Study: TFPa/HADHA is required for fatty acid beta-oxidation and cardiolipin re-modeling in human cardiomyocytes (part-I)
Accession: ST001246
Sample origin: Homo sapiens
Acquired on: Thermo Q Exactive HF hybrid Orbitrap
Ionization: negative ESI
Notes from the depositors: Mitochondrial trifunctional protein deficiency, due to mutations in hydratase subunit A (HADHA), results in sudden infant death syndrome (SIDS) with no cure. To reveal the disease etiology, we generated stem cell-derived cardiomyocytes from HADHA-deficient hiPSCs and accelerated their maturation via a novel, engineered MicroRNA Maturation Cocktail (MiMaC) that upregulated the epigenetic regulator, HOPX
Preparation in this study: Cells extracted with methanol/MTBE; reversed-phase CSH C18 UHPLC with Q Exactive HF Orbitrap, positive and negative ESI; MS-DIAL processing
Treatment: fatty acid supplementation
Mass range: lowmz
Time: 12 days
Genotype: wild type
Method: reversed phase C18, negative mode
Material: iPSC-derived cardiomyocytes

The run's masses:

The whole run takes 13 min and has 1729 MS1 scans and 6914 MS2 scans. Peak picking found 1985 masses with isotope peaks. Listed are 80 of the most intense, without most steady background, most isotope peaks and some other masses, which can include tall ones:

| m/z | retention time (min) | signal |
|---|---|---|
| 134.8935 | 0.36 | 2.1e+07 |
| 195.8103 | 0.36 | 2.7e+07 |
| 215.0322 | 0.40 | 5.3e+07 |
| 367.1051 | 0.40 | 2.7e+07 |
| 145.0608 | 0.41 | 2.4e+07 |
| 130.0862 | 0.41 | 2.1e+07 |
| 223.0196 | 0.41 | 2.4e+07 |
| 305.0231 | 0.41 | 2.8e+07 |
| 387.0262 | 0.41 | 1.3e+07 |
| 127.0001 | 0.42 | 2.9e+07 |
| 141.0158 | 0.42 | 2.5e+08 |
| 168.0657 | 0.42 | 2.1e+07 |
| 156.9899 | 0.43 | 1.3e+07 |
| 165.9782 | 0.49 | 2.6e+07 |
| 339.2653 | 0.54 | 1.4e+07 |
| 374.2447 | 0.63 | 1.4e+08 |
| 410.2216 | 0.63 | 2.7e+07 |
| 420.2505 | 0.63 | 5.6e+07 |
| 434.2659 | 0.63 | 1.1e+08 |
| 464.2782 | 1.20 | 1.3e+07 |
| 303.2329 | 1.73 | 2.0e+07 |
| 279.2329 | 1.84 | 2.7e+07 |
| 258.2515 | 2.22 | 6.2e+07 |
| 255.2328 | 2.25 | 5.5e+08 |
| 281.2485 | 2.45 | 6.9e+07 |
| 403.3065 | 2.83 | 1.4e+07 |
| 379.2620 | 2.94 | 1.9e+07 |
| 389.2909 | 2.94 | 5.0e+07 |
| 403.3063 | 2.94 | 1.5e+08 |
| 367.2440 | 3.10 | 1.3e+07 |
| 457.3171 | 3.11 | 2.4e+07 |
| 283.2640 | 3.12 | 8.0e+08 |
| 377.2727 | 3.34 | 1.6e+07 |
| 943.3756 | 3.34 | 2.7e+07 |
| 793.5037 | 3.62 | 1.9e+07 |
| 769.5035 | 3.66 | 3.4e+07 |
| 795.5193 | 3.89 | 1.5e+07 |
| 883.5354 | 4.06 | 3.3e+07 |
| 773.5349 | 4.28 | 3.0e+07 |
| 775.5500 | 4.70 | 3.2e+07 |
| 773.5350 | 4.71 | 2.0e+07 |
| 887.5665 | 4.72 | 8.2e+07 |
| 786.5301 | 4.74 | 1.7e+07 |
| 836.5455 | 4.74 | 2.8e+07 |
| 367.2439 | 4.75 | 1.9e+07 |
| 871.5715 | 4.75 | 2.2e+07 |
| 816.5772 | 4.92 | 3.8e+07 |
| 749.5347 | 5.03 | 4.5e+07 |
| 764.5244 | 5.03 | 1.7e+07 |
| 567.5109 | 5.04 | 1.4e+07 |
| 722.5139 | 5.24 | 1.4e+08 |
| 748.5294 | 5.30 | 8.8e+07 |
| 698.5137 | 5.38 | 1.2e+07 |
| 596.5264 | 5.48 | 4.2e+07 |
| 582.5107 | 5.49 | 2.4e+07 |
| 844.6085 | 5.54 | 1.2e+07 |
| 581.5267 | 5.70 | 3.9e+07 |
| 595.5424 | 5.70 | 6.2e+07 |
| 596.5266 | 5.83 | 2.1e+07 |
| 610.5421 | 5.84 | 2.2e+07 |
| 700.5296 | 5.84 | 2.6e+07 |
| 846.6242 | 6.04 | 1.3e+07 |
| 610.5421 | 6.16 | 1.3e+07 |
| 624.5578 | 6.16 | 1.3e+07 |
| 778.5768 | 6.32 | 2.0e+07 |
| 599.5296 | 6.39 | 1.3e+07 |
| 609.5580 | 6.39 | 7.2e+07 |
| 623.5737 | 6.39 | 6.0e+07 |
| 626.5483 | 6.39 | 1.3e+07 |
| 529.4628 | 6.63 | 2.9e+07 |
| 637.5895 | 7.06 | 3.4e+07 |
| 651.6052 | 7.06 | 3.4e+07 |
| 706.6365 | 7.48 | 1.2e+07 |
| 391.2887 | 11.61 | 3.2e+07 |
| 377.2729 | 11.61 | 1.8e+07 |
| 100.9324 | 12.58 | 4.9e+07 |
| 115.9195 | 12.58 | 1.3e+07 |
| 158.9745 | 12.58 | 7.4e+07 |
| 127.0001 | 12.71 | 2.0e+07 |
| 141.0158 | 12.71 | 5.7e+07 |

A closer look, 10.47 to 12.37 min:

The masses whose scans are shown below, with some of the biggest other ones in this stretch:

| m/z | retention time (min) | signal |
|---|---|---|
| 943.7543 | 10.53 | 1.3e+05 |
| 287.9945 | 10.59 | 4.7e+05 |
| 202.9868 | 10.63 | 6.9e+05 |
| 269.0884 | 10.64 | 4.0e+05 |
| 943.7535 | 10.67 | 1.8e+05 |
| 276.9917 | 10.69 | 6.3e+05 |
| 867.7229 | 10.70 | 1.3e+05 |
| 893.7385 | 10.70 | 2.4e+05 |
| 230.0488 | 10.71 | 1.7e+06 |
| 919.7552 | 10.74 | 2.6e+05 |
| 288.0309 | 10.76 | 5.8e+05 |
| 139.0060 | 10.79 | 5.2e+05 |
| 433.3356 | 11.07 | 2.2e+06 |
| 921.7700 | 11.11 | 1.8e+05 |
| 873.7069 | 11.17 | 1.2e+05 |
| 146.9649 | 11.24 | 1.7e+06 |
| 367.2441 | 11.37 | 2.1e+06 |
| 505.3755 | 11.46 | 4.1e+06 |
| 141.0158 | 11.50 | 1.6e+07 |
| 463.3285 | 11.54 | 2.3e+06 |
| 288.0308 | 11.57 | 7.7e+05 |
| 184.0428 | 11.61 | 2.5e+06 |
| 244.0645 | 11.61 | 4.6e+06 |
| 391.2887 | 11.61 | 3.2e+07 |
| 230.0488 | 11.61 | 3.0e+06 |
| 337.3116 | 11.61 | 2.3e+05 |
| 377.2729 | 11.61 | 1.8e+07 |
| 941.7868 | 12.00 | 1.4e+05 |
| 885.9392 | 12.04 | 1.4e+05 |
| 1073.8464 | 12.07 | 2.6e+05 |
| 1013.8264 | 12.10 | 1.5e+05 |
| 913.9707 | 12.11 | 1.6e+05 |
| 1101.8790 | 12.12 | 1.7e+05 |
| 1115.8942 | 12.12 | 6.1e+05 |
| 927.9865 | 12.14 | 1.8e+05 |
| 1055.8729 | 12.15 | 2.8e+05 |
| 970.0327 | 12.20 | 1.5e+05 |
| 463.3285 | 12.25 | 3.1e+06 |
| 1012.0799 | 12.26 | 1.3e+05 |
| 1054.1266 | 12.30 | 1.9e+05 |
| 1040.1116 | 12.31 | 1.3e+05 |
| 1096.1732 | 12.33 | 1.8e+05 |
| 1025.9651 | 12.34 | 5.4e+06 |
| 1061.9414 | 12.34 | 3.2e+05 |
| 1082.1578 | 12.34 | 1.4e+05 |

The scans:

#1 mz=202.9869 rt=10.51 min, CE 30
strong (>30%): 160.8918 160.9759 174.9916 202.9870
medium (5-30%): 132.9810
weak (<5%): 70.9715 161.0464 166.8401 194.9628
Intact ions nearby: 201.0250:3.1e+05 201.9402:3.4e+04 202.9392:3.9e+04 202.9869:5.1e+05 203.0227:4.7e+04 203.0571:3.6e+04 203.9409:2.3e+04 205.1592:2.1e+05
Neutral losses: CO to 174.9916, C2H2O to 160.9759.

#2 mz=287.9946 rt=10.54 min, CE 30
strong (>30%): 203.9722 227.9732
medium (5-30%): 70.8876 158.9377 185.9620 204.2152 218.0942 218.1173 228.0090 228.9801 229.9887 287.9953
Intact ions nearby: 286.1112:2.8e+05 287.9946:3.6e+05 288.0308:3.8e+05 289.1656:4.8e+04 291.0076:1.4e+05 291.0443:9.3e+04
Reads as inorganic or metal-containing ion. Confidence 0.80. The spectrum may be mixed.

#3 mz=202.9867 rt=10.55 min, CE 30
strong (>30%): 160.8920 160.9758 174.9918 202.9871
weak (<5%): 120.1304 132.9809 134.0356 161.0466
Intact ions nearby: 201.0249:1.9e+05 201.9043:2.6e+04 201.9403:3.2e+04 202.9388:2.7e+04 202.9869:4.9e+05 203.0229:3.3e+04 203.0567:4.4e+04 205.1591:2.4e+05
Neutral losses: CO to 174.9918, C2H2O to 160.9758.

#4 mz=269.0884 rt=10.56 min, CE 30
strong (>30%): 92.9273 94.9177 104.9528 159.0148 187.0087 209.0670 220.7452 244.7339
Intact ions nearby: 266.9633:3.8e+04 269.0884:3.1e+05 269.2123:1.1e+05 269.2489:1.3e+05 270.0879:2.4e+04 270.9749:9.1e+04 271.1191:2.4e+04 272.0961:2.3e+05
Ion formula probably C9H17O9-. A better scan would help confirm this.

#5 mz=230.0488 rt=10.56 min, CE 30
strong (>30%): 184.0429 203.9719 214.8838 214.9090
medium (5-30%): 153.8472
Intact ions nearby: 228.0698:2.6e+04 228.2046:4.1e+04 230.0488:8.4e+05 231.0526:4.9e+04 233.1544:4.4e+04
Reads as inorganic or metal-containing ion. Confidence 0.65.

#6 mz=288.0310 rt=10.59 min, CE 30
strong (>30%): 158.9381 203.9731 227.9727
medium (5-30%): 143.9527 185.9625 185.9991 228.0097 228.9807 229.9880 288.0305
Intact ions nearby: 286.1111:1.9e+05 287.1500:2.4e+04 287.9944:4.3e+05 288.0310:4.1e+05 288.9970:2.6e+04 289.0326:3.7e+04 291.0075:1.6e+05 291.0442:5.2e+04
Reads as inorganic or metal-containing ion. Confidence 0.80. The spectrum may be mixed.

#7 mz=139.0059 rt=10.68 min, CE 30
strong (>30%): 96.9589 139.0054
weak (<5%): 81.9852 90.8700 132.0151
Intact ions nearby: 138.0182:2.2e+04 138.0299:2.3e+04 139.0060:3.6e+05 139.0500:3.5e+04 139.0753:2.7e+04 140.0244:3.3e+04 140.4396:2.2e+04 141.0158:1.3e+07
Reads as inorganic or metal-containing ion. Confidence 0.65.

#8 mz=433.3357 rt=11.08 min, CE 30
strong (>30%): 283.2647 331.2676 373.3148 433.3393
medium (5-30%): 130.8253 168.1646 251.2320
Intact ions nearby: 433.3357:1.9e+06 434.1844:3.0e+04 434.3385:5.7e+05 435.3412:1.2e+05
Neutral losses: C2H4O2 to 373.3148. Formula candidates: C24H49O4S- 0.09.

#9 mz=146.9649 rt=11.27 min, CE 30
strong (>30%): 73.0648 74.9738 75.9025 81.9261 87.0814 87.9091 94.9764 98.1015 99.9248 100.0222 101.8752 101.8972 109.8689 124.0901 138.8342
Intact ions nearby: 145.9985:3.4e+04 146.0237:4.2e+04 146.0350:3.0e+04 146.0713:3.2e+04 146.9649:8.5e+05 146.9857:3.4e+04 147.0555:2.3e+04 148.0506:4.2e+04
Reads as inorganic or metal-containing ion. Confidence 0.65.

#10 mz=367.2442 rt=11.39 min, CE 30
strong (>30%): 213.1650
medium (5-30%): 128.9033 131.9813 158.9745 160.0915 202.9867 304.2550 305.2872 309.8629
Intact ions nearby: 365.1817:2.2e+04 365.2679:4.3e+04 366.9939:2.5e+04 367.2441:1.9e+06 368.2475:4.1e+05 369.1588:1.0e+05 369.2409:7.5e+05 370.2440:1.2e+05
Formula candidates: C28H31- 0.09.

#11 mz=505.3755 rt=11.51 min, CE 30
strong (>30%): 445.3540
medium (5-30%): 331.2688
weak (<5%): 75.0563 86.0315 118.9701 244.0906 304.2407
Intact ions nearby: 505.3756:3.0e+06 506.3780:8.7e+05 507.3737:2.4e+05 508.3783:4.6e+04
Ion formula probably C27H53O8-. Confidence 0.73.
Peaks:
  m/z 445.3540 C25H49O6-

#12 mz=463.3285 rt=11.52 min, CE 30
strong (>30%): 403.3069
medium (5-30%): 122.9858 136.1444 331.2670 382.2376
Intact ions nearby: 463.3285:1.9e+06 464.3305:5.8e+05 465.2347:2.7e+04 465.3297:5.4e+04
Ion formula probably C24H47O8-. Confidence 0.78.
Candidates for C22H44O6 [M+CH3COO]-, with the chance of each:
  2-hexadecoxy-6-(hydroxymethyl)oxane-3,4,5-triol, CCCCCCCCCCCCCCCCOC1OC(CO)C(O)C(O)C1O: 0.21
  not listed: 0.79
Peaks:
  m/z 403.3069 C22H43O6-

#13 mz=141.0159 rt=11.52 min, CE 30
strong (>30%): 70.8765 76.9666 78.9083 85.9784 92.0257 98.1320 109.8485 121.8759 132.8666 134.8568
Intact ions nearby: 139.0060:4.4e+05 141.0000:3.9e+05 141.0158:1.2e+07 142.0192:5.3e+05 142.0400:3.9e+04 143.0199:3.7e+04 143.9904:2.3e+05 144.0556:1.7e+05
Reads as inorganic or metal-containing ion. Confidence 0.65.

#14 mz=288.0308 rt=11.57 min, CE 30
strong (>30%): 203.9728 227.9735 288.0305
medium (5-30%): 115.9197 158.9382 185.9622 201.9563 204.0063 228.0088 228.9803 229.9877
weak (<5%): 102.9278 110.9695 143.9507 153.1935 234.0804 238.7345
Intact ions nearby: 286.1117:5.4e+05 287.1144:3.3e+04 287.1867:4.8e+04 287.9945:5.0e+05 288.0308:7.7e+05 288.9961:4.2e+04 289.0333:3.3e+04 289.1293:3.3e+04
Reads as inorganic or metal-containing ion. Confidence 0.80.

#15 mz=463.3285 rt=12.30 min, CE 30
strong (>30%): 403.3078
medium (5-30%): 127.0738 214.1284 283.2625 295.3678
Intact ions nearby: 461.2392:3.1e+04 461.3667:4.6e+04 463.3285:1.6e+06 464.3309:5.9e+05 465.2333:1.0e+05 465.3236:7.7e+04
Ion formula probably C24H47O8-.

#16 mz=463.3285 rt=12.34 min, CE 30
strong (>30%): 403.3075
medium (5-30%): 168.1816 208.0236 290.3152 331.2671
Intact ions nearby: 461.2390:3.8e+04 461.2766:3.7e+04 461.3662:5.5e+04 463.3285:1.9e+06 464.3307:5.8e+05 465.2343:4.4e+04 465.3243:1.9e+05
Ion formula probably C24H47O8-. Confidence 0.84.
Peaks:
  m/z 403.3075 C22H43O6-

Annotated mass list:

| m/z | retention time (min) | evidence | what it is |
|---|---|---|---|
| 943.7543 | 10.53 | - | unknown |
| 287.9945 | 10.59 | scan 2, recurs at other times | probably an inorganic or metal-containing ion (perhaps background, or a peak's tail) |
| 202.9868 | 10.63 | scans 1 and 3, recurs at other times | unknown (perhaps background, or a peak's tail) |
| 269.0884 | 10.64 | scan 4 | tentatively C9H17O9- |
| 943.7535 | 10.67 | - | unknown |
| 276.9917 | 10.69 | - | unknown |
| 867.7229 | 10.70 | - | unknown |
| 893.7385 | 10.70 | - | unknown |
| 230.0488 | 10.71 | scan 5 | probably an inorganic or metal-containing ion |
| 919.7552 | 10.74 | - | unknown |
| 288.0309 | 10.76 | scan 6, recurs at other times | probably an inorganic or metal-containing ion (perhaps background, or a peak's tail) |
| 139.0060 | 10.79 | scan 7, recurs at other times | probably an inorganic or metal-containing ion (perhaps background, or a peak's tail) |
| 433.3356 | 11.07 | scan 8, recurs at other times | unknown (perhaps background, or a peak's tail) |
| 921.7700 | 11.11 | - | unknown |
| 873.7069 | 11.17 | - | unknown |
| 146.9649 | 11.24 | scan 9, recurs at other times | probably an inorganic or metal-containing ion (perhaps background, or a peak's tail) |
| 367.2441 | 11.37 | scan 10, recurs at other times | unknown (perhaps background, or a peak's tail) |
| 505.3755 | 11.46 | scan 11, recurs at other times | tentatively C27H53O8- (perhaps background, or a peak's tail) |
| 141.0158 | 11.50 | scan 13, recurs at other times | probably an inorganic or metal-containing ion (perhaps background, or a peak's tail) |
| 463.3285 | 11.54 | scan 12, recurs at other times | tentatively C24H47O8- (perhaps background, or a peak's tail) |
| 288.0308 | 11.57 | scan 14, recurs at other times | probably an inorganic or metal-containing ion (perhaps background, or a peak's tail) |
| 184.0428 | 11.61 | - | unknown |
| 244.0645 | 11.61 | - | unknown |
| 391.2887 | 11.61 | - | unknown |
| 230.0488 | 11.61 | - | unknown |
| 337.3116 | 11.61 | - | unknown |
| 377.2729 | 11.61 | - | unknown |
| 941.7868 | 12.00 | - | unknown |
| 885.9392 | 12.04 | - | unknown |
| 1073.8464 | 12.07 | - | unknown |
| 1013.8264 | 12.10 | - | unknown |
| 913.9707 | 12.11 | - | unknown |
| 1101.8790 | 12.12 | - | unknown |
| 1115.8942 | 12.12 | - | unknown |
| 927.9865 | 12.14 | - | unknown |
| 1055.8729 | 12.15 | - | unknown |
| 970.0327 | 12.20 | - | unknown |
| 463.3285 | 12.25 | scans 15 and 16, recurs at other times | tentatively C24H47O8- (perhaps background, or a peak's tail) |
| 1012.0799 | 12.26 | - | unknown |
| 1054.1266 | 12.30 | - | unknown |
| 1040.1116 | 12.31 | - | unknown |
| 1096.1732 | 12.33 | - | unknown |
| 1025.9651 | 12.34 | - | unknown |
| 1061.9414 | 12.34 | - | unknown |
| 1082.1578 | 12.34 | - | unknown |